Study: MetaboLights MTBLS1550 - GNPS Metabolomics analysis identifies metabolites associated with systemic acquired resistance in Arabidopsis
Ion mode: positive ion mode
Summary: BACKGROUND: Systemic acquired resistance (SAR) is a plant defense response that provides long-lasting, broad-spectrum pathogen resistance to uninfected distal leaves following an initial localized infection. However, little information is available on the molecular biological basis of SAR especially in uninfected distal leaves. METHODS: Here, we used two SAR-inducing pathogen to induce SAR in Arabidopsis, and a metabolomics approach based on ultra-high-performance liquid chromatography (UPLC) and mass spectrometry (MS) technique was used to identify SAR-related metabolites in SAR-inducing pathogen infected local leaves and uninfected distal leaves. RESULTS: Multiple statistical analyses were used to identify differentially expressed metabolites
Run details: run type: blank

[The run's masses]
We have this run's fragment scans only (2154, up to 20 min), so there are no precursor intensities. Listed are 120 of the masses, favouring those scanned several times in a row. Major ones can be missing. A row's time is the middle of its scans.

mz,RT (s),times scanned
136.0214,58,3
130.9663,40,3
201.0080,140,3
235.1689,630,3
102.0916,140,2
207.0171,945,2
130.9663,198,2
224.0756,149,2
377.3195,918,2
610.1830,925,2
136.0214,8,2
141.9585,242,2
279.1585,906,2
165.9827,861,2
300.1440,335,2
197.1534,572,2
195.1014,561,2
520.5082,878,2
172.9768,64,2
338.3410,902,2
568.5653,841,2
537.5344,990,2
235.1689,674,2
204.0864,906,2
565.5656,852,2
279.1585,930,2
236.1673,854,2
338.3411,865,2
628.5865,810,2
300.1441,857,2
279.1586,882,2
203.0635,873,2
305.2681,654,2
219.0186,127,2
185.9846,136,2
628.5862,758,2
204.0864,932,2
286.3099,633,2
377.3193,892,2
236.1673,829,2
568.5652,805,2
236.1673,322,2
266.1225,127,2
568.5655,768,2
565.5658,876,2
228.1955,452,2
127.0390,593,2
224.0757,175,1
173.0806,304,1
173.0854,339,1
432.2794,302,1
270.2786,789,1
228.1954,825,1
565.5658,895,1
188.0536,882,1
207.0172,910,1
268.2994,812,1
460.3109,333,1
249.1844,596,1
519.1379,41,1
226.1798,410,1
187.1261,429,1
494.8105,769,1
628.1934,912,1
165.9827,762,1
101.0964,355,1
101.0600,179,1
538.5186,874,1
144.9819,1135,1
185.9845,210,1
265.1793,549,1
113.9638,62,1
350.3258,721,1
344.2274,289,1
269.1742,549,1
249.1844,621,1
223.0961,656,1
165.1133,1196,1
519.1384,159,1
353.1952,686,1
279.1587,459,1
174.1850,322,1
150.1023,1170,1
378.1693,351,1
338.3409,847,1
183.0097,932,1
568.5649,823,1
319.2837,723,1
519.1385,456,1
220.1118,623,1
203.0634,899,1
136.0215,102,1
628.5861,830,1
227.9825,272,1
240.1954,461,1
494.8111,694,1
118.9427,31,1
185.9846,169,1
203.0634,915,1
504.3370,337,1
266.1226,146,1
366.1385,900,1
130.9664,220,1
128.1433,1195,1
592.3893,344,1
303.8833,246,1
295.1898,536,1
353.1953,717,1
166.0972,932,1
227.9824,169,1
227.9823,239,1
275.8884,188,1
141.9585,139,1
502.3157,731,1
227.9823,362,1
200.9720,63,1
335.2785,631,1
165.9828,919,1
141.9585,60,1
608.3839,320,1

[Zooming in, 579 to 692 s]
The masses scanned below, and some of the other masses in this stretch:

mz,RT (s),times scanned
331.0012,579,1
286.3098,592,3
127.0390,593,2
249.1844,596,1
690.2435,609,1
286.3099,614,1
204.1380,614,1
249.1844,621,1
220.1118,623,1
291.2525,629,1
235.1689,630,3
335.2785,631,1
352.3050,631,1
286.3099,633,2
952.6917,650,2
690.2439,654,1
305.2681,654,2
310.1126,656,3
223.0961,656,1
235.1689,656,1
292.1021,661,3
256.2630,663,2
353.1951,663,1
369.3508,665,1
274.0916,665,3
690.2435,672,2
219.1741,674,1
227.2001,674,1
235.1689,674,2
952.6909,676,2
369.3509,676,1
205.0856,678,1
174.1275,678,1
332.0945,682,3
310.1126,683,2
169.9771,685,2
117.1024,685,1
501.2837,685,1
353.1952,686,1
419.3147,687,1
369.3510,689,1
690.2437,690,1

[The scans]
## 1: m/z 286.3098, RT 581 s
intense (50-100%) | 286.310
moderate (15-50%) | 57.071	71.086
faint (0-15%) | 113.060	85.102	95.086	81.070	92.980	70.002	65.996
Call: The ion is C18H40NO+. (p = 1.00).
Assigned peaks:
  57.071: C4H9+
  71.086: C5H11+
  81.070: C6H9+
  85.102: C6H13+
  95.086: C7H11+
  286.310: precursor

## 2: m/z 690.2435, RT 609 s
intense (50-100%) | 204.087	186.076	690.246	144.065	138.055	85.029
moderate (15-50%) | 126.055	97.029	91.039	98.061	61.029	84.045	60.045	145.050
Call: The ion is C26H44NO20+. (p = 1.00). Class: Organooxygen compounds.
Assigned peaks:
  60.045: C2H6NO+
  61.029: C2H5O2+
  84.045: C4H6NO+
  85.029: C4H5O2+
  91.039: C3H7O3+
  97.029: C5H5O2+
  98.061: C5H8NO+
  126.055: C6H8NO2+
  138.055: C7H8NO2+
  144.065: C6H10NO3+
  145.050: C6H9O4+
  186.076: C8H12NO4+
  204.087: C8H14NO5+
  690.246: precursor

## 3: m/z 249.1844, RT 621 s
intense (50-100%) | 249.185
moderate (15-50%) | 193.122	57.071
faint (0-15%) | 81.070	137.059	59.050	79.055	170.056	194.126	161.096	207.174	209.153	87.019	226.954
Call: Ion C16H25O2+, likely [M+H]+ of C16H24O2; structure open. (p = 0.95).
Candidates for C16H24O2 [M+H]+, with the chance of each:
  3',5'-Bis(tert-butyl)-4'-hydroxyacetophenone, CC(=O)c1cc(C(C)(C)C)c(O)c(C(C)(C)C)c1: 0.36
  something else: 0.64
Assigned peaks:
  57.071: C4H9+
  59.050: C3H7O+
  79.055: C6H7+
  81.070: C6H9+
  137.059: C8H9O2+
  161.096: C11H13O+ (C5H12O lost)
  193.122: C12H17O2+ (C4H8 lost)
  207.174: C14H23O+ (C2H2O lost)
  249.185: precursor

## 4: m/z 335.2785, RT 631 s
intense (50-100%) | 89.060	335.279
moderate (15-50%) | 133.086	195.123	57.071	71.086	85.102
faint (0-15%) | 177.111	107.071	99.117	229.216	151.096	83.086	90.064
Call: Tentatively 2-[2-[2-(2-decoxyethoxy)ethoxy]ethoxy]ethanol, CCCCCCCCCCOCCOCCOCCOCCO or a related isomer (C18H38O5, [M+H]+). (p = 0.70).
Assigned peaks:
  57.071: C4H9+
  71.086: C5H11+
  85.102: C6H13+
  99.117: C7H15+
  107.071: C4H11O3+
  195.123: C8H19O5+
  335.279: precursor

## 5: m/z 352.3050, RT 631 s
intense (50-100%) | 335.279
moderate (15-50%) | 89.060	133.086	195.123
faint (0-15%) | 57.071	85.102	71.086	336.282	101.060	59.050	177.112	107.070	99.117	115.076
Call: Elutes with scan 4, and the two masses fit one molecule, C18H38O5, as [M+H]+ there and [M+NH4]+ here. So this ion is probably C18H42NO5+.
Candidates for C18H38O5 [M+NH4]+, with the chance of each:
  2-[2-[2-(2-decoxyethoxy)ethoxy]ethoxy]ethanol, CCCCCCCCCCOCCOCCOCCOCCO: 0.37
  2-[2-[2-[2-(8-methylnonoxy)ethoxy]ethoxy]ethoxy]ethanol, CC(C)CCCCCCCOCCOCCOCCOCCO: 0.05
  something else: 0.58
Assigned peaks:
  57.071: C4H9+
  71.086: C5H11+
  85.102: C6H13+
  101.060: C5H9O2+
  195.123: C8H19O5+
  335.279: C18H39O5+ (NH3 lost)

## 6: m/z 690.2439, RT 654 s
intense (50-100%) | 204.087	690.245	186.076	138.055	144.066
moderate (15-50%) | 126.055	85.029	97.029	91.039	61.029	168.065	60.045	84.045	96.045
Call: The ion is C26H44NO20+. (p = 1.00). Class: Organooxygen compounds.
Assigned peaks:
  60.045: C2H6NO+
  61.029: C2H5O2+
  84.045: C4H6NO+
  85.029: C4H5O2+
  91.039: C3H7O3+
  96.045: C5H6NO+
  97.029: C5H5O2+
  126.055: C6H8NO2+
  138.055: C7H8NO2+
  144.066: C6H10NO3+
  168.065: C8H10NO3+
  186.076: C8H12NO4+
  204.087: C8H14NO5+
  690.245: precursor

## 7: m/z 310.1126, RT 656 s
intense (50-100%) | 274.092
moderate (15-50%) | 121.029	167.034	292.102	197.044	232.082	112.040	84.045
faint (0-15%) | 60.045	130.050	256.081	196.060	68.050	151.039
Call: [M+H]+ of N-acetylneuraminate (C11H19NO9); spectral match. CC(=O)NC1C(O)CC(O)(C(=O)O)OC1C(O)C(O)CO Alternative with the same formula: Aceneuramic acid (CC(=O)NC(C(O)CC(=O)C(=O)O)C(O)C(O)C(O)CO). Compound class: Organic oxygen compounds > Organooxygen compounds.
Assigned peaks:
  60.045: C2H6NO+
  68.050: C4H6N+
  84.045: C4H6NO+
  112.040: C5H6NO2+
  121.029: C7H5O2+
  130.050: C5H8NO3+
  151.039: C8H7O3+
  167.034: C8H7O4+
  196.060: C9H10NO4+
  197.044: C9H9O5+
  232.082: C9H14NO6+ (C2H6O3 lost)
  256.081: C11H14NO6+ (3 H2O lost)
  274.092: C11H16NO7+ (2 H2O lost)
  292.102: C11H18NO8+ (H2O lost)

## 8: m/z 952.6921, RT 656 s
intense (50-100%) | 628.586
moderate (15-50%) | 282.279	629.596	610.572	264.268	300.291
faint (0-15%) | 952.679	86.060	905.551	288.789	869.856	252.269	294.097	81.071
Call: [M+H]+ of Hex2Cer 38:0;O4, C50H97NO15. (p = 0.98).
Assigned peaks:
  86.060: C4H8NO+
  252.269: C17H34N+
  264.268: C18H34N+
  282.279: C18H36NO+
  294.097: C14H16NO6+
  300.291: C18H38NO2+
  628.586: C38H78NO5+

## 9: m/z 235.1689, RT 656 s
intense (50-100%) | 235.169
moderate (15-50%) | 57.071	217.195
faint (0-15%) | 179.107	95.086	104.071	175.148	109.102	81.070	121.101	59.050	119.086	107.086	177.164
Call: Ion C15H23O2+, likely [M+H]+ of C15H22O2; structure open. (p = 0.94).
Candidates for C15H22O2 [M+H]+, with the chance of each:
  3,5-Ditert-butyl-4-hydroxybenzaldehyde, CC(C)(C)c1cc(C=O)cc(C(C)(C)C)c1O: 0.21
  3,5-Di-tert-butylsalicylaldehyde, CC(C)(C)c1cc(C=O)c(O)c(C(C)(C)C)c1: 0.13
  3,5-Di-tert-butylbenzoic acid, CC(C)(C)c1cc(C(=O)O)cc(C(C)(C)C)c1: 0.04
  something else: 0.62
Assigned peaks:
  57.071: C4H9+
  59.050: C3H7O+
  81.070: C6H9+
  95.086: C7H11+
  107.086: C8H11+
  109.102: C8H13+
  119.086: C9H11+
  121.101: C9H13+
  175.148: C13H19+ (C2H4O2 lost)
  177.164: C13H21+ (C2H2O2 lost)
  179.107: C11H15O2+ (C4H8 lost)
  235.169: precursor

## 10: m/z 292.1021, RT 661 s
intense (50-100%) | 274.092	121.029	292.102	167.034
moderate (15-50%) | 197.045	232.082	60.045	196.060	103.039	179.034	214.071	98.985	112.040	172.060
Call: Level 2: N-acetylneuraminate | C11H19NO9 | [M+H-H2O]+ | O=C(O)C1(O)CC(O)C(NC(C)=O)C(C(O)C(O)CO)O1 Stereochemistry is not determined.
Assigned peaks:
  60.045: C2H6NO+
  103.039: C4H7O3+
  112.040: C5H6NO2+
  121.029: C7H5O2+
  167.034: C8H7O4+
  172.060: C7H10NO4+
  179.034: C9H7O4+
  196.060: C9H10NO4+
  197.045: C9H9O5+
  214.071: C9H12NO5+ (C2H6O3 lost)
  232.082: C9H14NO6+ (C2H4O2 lost)
  274.092: C11H16NO7+ (H2O lost)
  292.102: precursor

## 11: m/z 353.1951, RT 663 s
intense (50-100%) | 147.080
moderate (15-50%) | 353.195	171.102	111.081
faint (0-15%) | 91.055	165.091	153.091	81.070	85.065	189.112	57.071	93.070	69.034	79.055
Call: Ion C19H29O6+, likely [M+H]+ of C19H28O6; structure open. (p = 0.88).
Assigned peaks:
  57.071: C4H9+
  69.034: C4H5O+
  79.055: C6H7+
  81.070: C6H9+
  85.065: C5H9O+
  91.055: C7H7+
  93.070: C7H9+
  111.081: C7H11O+
  147.080: C10H11O+
  153.091: C9H13O2+
  165.091: C10H13O2+
  171.102: C9H15O3+
  189.112: C9H17O4+
  353.195: precursor

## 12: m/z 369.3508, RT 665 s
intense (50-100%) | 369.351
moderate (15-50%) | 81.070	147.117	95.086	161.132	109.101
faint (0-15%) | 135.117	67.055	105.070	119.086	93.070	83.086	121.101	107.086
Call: The ion is C27H45+. (p = 1.00). Class: Steroids and steroid derivatives.
Assigned peaks:
  67.055: C5H7+
  81.070: C6H9+
  83.086: C6H11+
  93.070: C7H9+
  95.086: C7H11+
  105.070: C8H9+
  107.086: C8H11+
  109.101: C8H13+
  119.086: C9H11+
  121.101: C9H13+
  135.117: C10H15+
  147.117: C11H15+
  161.132: C12H17+
  369.351: precursor

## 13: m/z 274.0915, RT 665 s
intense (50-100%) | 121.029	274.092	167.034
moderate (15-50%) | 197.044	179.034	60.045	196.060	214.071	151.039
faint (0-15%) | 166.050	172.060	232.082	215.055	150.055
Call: The ion is C11H16NO7+. (p = 1.00).
Assigned peaks:
  60.045: C2H6NO+
  121.029: C7H5O2+
  150.055: C8H8NO2+
  151.039: C8H7O3+
  166.050: C8H8NO3+
  167.034: C8H7O4+
  172.060: C7H10NO4+
  179.034: C9H7O4+
  196.060: C9H10NO4+ (C2H6O3 lost)
  197.044: C9H9O5+ (C2H7NO2 lost)
  214.071: C9H12NO5+ (C2H4O2 lost)
  215.055: C9H11O6+ (C2H5NO lost)
  232.082: C9H14NO6+ (C2H2O lost)
  274.092: precursor

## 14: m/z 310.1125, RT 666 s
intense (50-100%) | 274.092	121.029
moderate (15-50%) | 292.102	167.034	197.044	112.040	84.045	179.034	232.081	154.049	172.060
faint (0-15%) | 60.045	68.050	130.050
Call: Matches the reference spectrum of N-acetylneuraminate. Formula C11H19NO9, ion [M+H]+, structure CC(=O)NC1C(O)CC(O)(C(=O)O)OC1C(O)C(O)CO. Ambiguous: Aceneuramic acid (CC(=O)NC(C(O)CC(=O)C(=O)O)C(O)C(O)C(O)CO) fits too. (Organic oxygen compounds / Organooxygen compounds).
Assigned peaks:
  60.045: C2H6NO+
  68.050: C4H6N+
  84.045: C4H6NO+
  112.040: C5H6NO2+
  121.029: C7H5O2+
  130.050: C5H8NO3+
  154.049: C7H8NO3+
  167.034: C8H7O4+
  172.060: C7H10NO4+
  179.034: C9H7O4+
  197.044: C9H9O5+
  232.081: C9H14NO6+ (C2H6O3 lost)
  274.092: C11H16NO7+ (2 H2O lost)
  292.102: C11H18NO8+ (H2O lost)

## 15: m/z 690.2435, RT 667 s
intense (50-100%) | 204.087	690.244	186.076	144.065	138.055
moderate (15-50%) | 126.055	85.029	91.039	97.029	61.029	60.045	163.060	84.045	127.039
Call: The ion is C26H44NO20+. (p = 1.00).
Assigned peaks:
  60.045: C2H6NO+
  61.029: C2H5O2+
  84.045: C4H6NO+
  85.029: C4H5O2+
  91.039: C3H7O3+
  97.029: C5H5O2+
  126.055: C6H8NO2+
  127.039: C6H7O3+
  138.055: C7H8NO2+
  144.065: C6H10NO3+
  163.060: C6H11O5+
  186.076: C8H12NO4+
  204.087: C8H14NO5+
  690.244: precursor

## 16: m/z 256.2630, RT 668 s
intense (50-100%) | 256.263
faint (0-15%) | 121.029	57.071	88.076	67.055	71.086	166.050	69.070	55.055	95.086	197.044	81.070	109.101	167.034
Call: The ion is C16H34NO+. (p = 1.00). Class: Fatty Acyls.
Assigned peaks:
  55.055: C4H7+
  57.071: C4H9+
  67.055: C5H7+
  69.070: C5H9+
  71.086: C5H11+
  81.070: C6H9+
  88.076: C4H10NO+
  95.086: C7H11+
  109.101: C8H13+
  256.263: precursor

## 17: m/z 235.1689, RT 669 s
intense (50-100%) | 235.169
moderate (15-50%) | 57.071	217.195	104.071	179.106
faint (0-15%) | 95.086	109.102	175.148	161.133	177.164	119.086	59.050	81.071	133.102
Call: Ion C15H23O2+, likely [M+H]+ of C15H22O2; structure open. (p = 0.94).
Candidates for C15H22O2 [M+H]+, with the chance of each:
  3,5-Ditert-butyl-4-hydroxybenzaldehyde, CC(C)(C)c1cc(C=O)cc(C(C)(C)C)c1O: 0.21
  3,5-Di-tert-butylsalicylaldehyde, CC(C)(C)c1cc(C=O)c(O)c(C(C)(C)C)c1: 0.13
  3,5-Di-tert-butylbenzoic acid, CC(C)(C)c1cc(C(=O)O)cc(C(C)(C)C)c1: 0.04
  something else: 0.62
Assigned peaks:
  57.071: C4H9+
  59.050: C3H7O+
  81.071: C6H9+
  95.086: C7H11+
  109.102: C8H13+
  119.086: C9H11+
  133.102: C10H13+
  161.133: C12H17+ (C3H6O2 lost)
  175.148: C13H19+ (C2H4O2 lost)
  177.164: C13H21+ (C2H2O2 lost)
  179.106: C11H15O2+ (C4H8 lost)
  235.169: precursor

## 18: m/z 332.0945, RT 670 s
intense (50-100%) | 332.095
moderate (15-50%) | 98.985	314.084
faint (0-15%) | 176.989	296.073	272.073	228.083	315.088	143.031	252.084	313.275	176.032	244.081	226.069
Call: Likely N-acetylneuraminate, CC(=O)NC1C(O)CC(O)(C(=O)O)OC1C(O)C(O)CO or a close isomer (C11H19NO9, [M+Na]+). (p = 0.74).
Candidates for C11H19NO9 [M+Na]+, with the chance of each:
  N-acetylneuraminate, CC(=O)NC1C(O)CC(O)(C(=O)O)OC1C(O)C(O)CO: 0.22
  CC(=O)NC(O)(CC(=O)C(=O)O)CC(O)C(O)C(O)CO: 0.12
  CN(C=O)C1C(O)CC(O)(C(=O)O)OC1C(O)C(O)CO: 0.07
  Aceneuramic acid, CC(=O)NC(C(O)CC(=O)C(=O)O)C(O)C(O)C(O)CO: 0.06
  CC(=O)NC1CC(O)(C(=O)O)OC(C(O)C(O)CO)C1O: 0.06
  something else: 0.47
Assigned peaks:
  143.031: C4H8NaO4+
  252.084: C10H15NNaO5+ (CH4O4 lost)
  272.073: C9H15NNaO7+ (C2H4O2 lost)
  314.084: C11H17NNaO8+ (H2O lost)
  332.095: precursor

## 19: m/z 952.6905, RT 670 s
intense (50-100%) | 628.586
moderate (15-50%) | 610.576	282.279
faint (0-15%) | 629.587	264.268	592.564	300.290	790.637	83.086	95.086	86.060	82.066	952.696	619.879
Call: The ion is C50H98NO15+.

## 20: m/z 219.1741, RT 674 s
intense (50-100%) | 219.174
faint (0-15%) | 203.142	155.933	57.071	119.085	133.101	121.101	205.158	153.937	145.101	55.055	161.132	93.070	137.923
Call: The ion is C15H23O+. (p = 1.00).
Candidates for C15H24O2 [M+H-H2O]+, with the chance of each:
  3,5-Di-tert-butyl-4-hydroxybenzyl alcohol, CC(C)(C)c1cc(CO)cc(C(C)(C)C)c1O: 0.48
  2,6-di-tert-butyl-4-methoxyphenol, COc1cc(C(C)(C)C)c(O)c(C(C)(C)C)c1: 0.18
  something else: 0.34
Assigned peaks:
  55.055: C4H7+
  57.071: C4H9+
  93.070: C7H9+
  119.085: C9H11+
  121.101: C9H13+ (C6H10O lost)
  133.101: C10H13+ (C5H10O lost)
  145.101: C11H13+ (C4H10O lost)
  161.132: C12H17+ (C3H6O lost)
  203.142: C14H19O+ (CH4 lost)
  205.158: C14H21O+ (CH2 lost)
  219.174: precursor

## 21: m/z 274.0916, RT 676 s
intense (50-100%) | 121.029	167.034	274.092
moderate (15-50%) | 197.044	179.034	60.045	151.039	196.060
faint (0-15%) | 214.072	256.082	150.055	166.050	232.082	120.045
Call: The ion is C11H16NO7+. (p = 1.00). Class: Organooxygen compounds.
Assigned peaks:
  60.045: C2H6NO+
  120.045: C7H6NO+
  121.029: C7H5O2+
  150.055: C8H8NO2+
  151.039: C8H7O3+
  166.050: C8H8NO3+
  167.034: C8H7O4+
  179.034: C9H7O4+
  196.060: C9H10NO4+ (C2H6O3 lost)
  197.044: C9H9O5+ (C2H7NO2 lost)
  214.072: C9H12NO5+ (C2H4O2 lost)
  232.082: C9H14NO6+ (C2H2O lost)
  256.082: C11H14NO6+ (H2O lost)
  274.092: precursor

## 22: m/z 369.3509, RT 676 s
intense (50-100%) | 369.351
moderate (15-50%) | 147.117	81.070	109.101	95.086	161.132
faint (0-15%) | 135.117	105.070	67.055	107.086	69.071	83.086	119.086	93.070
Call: The ion is C27H45+. (p = 1.00).
Candidates, with the chance of each:
  Cholestan-3-One, CC(C)CCCC(C)C1CCC2C3CCC4CC(=O)CCC4(C)C3CCC12C as [M+H-H2O]+: 0.18
  5-beta-cholestan-3-beta,6-beta-diol, CC(C)CCCC(C)C1CCC2C3CC(O)C4CC(O)CCC4(C)C3CCC12C as [M+H-2H2O]+: 0.07
  5beta-cholestane-3alpha,7alpha-diol, CC(C)CCCC(C)C1CCC2C3C(O)CC4CC(O)CCC4(C)C3CCC12C as [M+H-2H2O]+: 0.06
  5alpha-Hydroxycholesterol, CC(C)CCCC(C)C1CCC2C3CCC4(O)CC(O)CCC4(C)C3CCC12C as [M+H-2H2O]+: 0.06
  CC(C)CCCC(C)C1CCC2C3CCC4CC(O)CC(O)C4(C)C3CCC12C as [M+H-2H2O]+: 0.05
  something else: 0.58
Assigned peaks:
  67.055: C5H7+
  69.071: C5H9+
  81.070: C6H9+
  83.086: C6H11+
  93.070: C7H9+
  95.086: C7H11+
  105.070: C8H9+
  107.086: C8H11+
  109.101: C8H13+
  119.086: C9H11+
  135.117: C10H15+
  147.117: C11H15+
  161.132: C12H17+
  369.351: precursor

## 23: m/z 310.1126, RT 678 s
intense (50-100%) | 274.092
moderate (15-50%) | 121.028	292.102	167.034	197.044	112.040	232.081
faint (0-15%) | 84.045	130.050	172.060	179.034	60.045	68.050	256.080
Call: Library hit: N-acetylneuraminate; C11H19NO9; [M+H]+; CC(=O)NC1C(O)CC(O)(C(=O)O)OC1C(O)C(O)CO. The spectrum does not separate it from Aceneuramic acid (CC(=O)NC(C(O)CC(=O)C(=O)O)C(O)C(O)C(O)CO).
Assigned peaks:
  60.045: C2H6NO+
  68.050: C4H6N+
  84.045: C4H6NO+
  112.040: C5H6NO2+
  121.028: C7H5O2+
  130.050: C5H8NO3+
  167.034: C8H7O4+
  172.060: C7H10NO4+
  179.034: C9H7O4+
  197.044: C9H9O5+
  232.081: C9H14NO6+ (C2H6O3 lost)
  274.092: C11H16NO7+ (2 H2O lost)
  292.102: C11H18NO8+ (H2O lost)

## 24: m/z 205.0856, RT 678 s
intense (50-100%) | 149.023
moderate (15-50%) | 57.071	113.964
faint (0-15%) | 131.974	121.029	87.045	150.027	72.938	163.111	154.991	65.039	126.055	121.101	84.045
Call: Likely Monobutyl phthalate, CCCCOC(=O)c1ccccc1C(=O)O or a close isomer (C12H14O4, [M+H-H2O]+). (p = 0.82).
Candidates for C12H14O4 [M+H-H2O]+, with the chance of each:
  Monobutyl phthalate, CCCCOC(=O)c1ccccc1C(=O)O: 0.36
  something else: 0.64
Assigned peaks:
  57.071: C4H9+
  87.045: C4H7O2+
  121.029: C7H5O2+ (C5H8O lost)
  149.023: C8H5O3+ (C4H8 lost)

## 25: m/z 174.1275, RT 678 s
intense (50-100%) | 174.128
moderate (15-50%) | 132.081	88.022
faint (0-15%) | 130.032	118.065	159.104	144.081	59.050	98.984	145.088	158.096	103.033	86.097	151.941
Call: Ion C12H16N+, likely [M+H]+ of C12H15N; structure open. (p = 0.72).
Candidates for C12H15N [M+H]+, with the chance of each:
  2,2,4-Trimethyl-1,2-dihydroquinoline, CC1=CC(C)(C)Nc2ccccc21: 0.13
  something else: 0.87
Assigned peaks:
  86.097: C5H12N+ (C7H4 lost)
  118.065: C8H8N+ (C4H8 lost)
  132.081: C9H10N+ (C3H6 lost)
  144.081: C10H10N+ (C2H6 lost)
  145.088: C10H11N+•
  158.096: C11H12N+ (CH4 lost)
  159.104: C11H13N+•
  174.128: precursor

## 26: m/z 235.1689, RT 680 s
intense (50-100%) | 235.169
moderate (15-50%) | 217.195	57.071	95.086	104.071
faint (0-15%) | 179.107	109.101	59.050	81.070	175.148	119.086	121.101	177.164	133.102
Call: Ion C15H23O2+, likely [M+H]+ of C15H22O2; structure open. (p = 0.92).
Candidates for C15H22O2 [M+H]+, with the chance of each:
  3,5-Ditert-butyl-4-hydroxybenzaldehyde, CC(C)(C)c1cc(C=O)cc(C(C)(C)C)c1O: 0.21
  3,5-Di-tert-butylsalicylaldehyde, CC(C)(C)c1cc(C=O)c(O)c(C(C)(C)C)c1: 0.13
  3,5-Di-tert-butylbenzoic acid, CC(C)(C)c1cc(C(=O)O)cc(C(C)(C)C)c1: 0.04
  something else: 0.62
Assigned peaks:
  57.071: C4H9+
  59.050: C3H7O+
  81.070: C6H9+
  95.086: C7H11+
  109.101: C8H13+
  119.086: C9H11+
  121.101: C9H13+
  133.102: C10H13+
  175.148: C13H19+ (C2H4O2 lost)
  177.164: C13H21+ (C2H2O2 lost)
  179.107: C11H15O2+ (C4H8 lost)
  235.169: precursor

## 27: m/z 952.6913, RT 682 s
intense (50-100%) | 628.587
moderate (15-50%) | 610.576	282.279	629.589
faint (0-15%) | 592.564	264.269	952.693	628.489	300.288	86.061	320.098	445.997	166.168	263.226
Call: [M+H]+ of Hex2Cer 38:0;O4, C50H97NO15. (p = 0.98).
Assigned peaks:
  86.061: C4H8NO+
  264.269: C18H34N+
  282.279: C18H36NO+
  610.576: C38H76NO4+
  628.587: C38H78NO5+
  952.693: precursor

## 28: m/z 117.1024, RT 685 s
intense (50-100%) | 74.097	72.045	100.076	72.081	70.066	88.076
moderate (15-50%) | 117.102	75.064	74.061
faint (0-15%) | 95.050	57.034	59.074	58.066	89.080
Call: Tentative composition C5H13N2O+. This spectrum alone may not be enough to confirm it. (p = 0.77).
Assigned peaks:
  57.034: C3H5O+ (C2H8N2 lost)
  58.066: C3H8N+ (C2H5NO lost)
  70.066: C4H8N+ (CH5NO lost)
  72.045: C3H6NO+ (C2H7N lost)
  72.081: C4H10N+ (CH3NO lost)
  74.061: C3H8NO+ (C2H5N lost)
  74.097: C4H12N+ (HNCO lost)
  88.076: C4H10NO+ (CH3N lost)
  100.076: C5H10NO+ (NH3 lost)
  117.102: precursor

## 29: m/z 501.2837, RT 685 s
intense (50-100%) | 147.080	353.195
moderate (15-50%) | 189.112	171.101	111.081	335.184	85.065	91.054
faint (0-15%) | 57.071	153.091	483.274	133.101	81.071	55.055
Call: Tentative composition C29H41O7+. (p = 0.82).
Assigned peaks:
  55.055: C4H7+
  57.071: C4H9+
  81.071: C6H9+
  85.065: C5H9O+
  91.054: C7H7+
  111.081: C7H11O+
  133.101: C10H13+
  147.080: C10H11O+
  153.091: C9H13O2+
  171.101: C9H15O3+
  189.112: C9H17O4+
  353.195: C19H29O6+
  483.274: C29H39O6+ (H2O lost)

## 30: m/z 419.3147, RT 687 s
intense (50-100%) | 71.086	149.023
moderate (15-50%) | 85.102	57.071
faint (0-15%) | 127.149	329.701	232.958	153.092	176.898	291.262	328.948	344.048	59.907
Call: Ion C26H43O4+, likely [M+H]+ of C26H42O4; structure open. (p = 0.96). Class: Benzene and substituted derivatives.
Assigned peaks:
  57.071: C4H9+
  71.086: C5H11+
  85.102: C6H13+
  127.149: C9H19+
  149.023: C8H5O3+
  153.092: C9H13O2+

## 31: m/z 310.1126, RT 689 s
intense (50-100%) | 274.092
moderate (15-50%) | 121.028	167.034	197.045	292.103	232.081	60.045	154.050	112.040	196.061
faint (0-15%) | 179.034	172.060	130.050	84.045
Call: N-acetylneuraminate, C11H19NO9, [M+H]+, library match (level 2). SMILES CC(=O)NC1C(O)CC(O)(C(=O)O)OC1C(O)C(O)CO Alternative with the same formula: Aceneuramic acid (CC(=O)NC(C(O)CC(=O)C(=O)O)C(O)C(O)C(O)CO).
Assigned peaks:
  60.045: C2H6NO+
  84.045: C4H6NO+
  112.040: C5H6NO2+
  121.028: C7H5O2+
  130.050: C5H8NO3+
  154.050: C7H8NO3+
  167.034: C8H7O4+
  172.060: C7H10NO4+
  179.034: C9H7O4+
  196.061: C9H10NO4+
  197.045: C9H9O5+
  232.081: C9H14NO6+ (C2H6O3 lost)
  274.092: C11H16NO7+ (2 H2O lost)
  292.103: C11H18NO8+ (H2O lost)

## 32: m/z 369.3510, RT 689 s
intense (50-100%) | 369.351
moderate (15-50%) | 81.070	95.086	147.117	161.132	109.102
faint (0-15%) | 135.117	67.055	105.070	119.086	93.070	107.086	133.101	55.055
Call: The ion is C27H45+. (p = 1.00). Class: Steroids and steroid derivatives.
Candidates, with the chance of each:
  Cholestan-3-One, CC(C)CCCC(C)C1CCC2C3CCC4CC(=O)CCC4(C)C3CCC12C as [M+H-H2O]+: 0.18
  5-beta-cholestan-3-beta,6-beta-diol, CC(C)CCCC(C)C1CCC2C3CC(O)C4CC(O)CCC4(C)C3CCC12C as [M+H-2H2O]+: 0.07
  5beta-cholestane-3alpha,7alpha-diol, CC(C)CCCC(C)C1CCC2C3C(O)CC4CC(O)CCC4(C)C3CCC12C as [M+H-2H2O]+: 0.06
  5alpha-Hydroxycholesterol, CC(C)CCCC(C)C1CCC2C3CCC4(O)CC(O)CCC4(C)C3CCC12C as [M+H-2H2O]+: 0.06
  CC(C)CCCC(C)C1CCC2C3CCC4CC(O)CC(O)C4(C)C3CCC12C as [M+H-2H2O]+: 0.05
  something else: 0.58
Assigned peaks:
  55.055: C4H7+
  67.055: C5H7+
  81.070: C6H9+
  93.070: C7H9+
  95.086: C7H11+
  105.070: C8H9+
  107.086: C8H11+
  109.102: C8H13+
  119.086: C9H11+
  133.101: C10H13+
  135.117: C10H15+
  147.117: C11H15+
  161.132: C12H17+
  369.351: precursor

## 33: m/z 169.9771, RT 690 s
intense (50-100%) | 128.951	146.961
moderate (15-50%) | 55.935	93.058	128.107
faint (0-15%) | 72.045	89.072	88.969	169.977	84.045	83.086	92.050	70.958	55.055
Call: Likely inorganic or metal-containing ion. (p = 0.80)

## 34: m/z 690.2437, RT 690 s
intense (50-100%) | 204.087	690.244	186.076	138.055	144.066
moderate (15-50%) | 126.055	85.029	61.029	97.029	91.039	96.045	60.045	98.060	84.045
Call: The ion is C26H44NO20+. (p = 1.00). Class: Organooxygen compounds.
Assigned peaks:
  60.045: C2H6NO+
  61.029: C2H5O2+
  84.045: C4H6NO+
  85.029: C4H5O2+
  91.039: C3H7O3+
  96.045: C5H6NO+
  97.029: C5H5O2+
  98.060: C5H8NO+
  126.055: C6H8NO2+
  138.055: C7H8NO2+
  144.066: C6H10NO3+
  186.076: C8H12NO4+
  204.087: C8H14NO5+
  690.244: precursor

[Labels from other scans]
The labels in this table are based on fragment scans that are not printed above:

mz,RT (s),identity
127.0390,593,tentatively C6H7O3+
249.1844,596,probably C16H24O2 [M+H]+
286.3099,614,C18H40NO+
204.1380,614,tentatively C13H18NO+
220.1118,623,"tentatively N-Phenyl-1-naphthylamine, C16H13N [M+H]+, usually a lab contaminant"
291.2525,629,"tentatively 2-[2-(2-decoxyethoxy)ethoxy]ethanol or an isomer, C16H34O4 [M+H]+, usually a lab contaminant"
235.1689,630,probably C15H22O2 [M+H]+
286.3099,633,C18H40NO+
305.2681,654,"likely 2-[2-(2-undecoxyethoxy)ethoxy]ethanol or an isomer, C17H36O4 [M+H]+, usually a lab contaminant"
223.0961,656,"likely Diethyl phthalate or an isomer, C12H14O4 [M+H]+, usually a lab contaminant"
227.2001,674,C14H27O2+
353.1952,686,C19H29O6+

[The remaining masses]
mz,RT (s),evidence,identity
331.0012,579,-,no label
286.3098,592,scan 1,C18H40NO+
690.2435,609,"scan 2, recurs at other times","C26H44NO20+ (perhaps background, or a peak's tail)"
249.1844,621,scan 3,probably C16H24O2 [M+H]+
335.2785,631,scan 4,"tentatively 2-[2-[2-(2-decoxyethoxy)ethoxy]ethoxy]ethanol or an isomer, C18H38O5 [M+H]+, usually a lab contaminant"
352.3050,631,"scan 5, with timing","probably [M+NH4]+ of the molecule that gives 335.2785 (C18H38O5), usually a lab contaminant"
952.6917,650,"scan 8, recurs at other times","Hex2Cer 38:0;O4, C50H97NO15 [M+H]+ (perhaps background, or a peak's tail)"
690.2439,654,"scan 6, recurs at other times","C26H44NO20+ (perhaps background, or a peak's tail)"
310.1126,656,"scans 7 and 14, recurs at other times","putatively N-acetylneuraminate or an isomer, C11H19NO9 [M+H]+ (perhaps background, or a peak's tail)"
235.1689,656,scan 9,probably C15H22O2 [M+H]+
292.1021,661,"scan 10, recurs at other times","putatively N-acetylneuraminate, C11H19NO9 [M+H-H2O]+ (perhaps background, or a peak's tail)"
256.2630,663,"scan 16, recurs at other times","C16H34NO+ (perhaps background, or a peak's tail)"
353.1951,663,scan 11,probably C19H28O6 [M+H]+
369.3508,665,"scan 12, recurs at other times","C27H45+ (perhaps background, or a peak's tail)"
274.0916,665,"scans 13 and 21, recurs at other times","C11H16NO7+ (perhaps background, or a peak's tail)"
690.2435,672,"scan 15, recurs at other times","C26H44NO20+ (perhaps background, or a peak's tail)"
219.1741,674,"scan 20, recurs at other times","C15H23O+ (perhaps background, or a peak's tail)"
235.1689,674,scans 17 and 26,probably C15H22O2 [M+H]+
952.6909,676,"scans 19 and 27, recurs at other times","Hex2Cer 38:0;O4, C50H97NO15 [M+H]+ (perhaps background, or a peak's tail)"
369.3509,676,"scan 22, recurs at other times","C27H45+ (perhaps background, or a peak's tail)"
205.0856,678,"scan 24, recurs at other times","likely Monobutyl phthalate or an isomer, C12H14O4 [M+H-H2O]+, usually a lab contaminant (perhaps background, or a peak's tail)"
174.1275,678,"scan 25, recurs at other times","probably C12H15N [M+H]+ (perhaps background, or a peak's tail)"
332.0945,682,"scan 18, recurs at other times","likely N-acetylneuraminate or an isomer, C11H19NO9 [M+Na]+ (perhaps background, or a peak's tail)"
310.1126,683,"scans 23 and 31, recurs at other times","putatively N-acetylneuraminate or an isomer, C11H19NO9 [M+H]+ (perhaps background, or a peak's tail)"
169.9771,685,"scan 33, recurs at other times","probably an inorganic or metal-containing ion (perhaps background, or a peak's tail)"
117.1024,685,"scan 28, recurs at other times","tentatively C5H13N2O+ (perhaps background, or a peak's tail)"
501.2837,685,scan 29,tentatively C29H41O7+
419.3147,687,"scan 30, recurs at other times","probably C26H42O4 [M+H]+ (perhaps background, or a peak's tail)"
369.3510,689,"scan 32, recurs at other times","C27H45+ (perhaps background, or a peak's tail)"
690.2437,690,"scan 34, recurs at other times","C26H44NO20+ (perhaps background, or a peak's tail)"

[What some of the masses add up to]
- At 631 s, 2 masses probably come from one molecule, tentatively 2-[2-[2-(2-decoxyethoxy)ethoxy]ethoxy]ethanol or an isomer (C18H38O5), usually a lab contaminant: 335.2785 [M+H]+ and 352.3050 [M+NH4]+.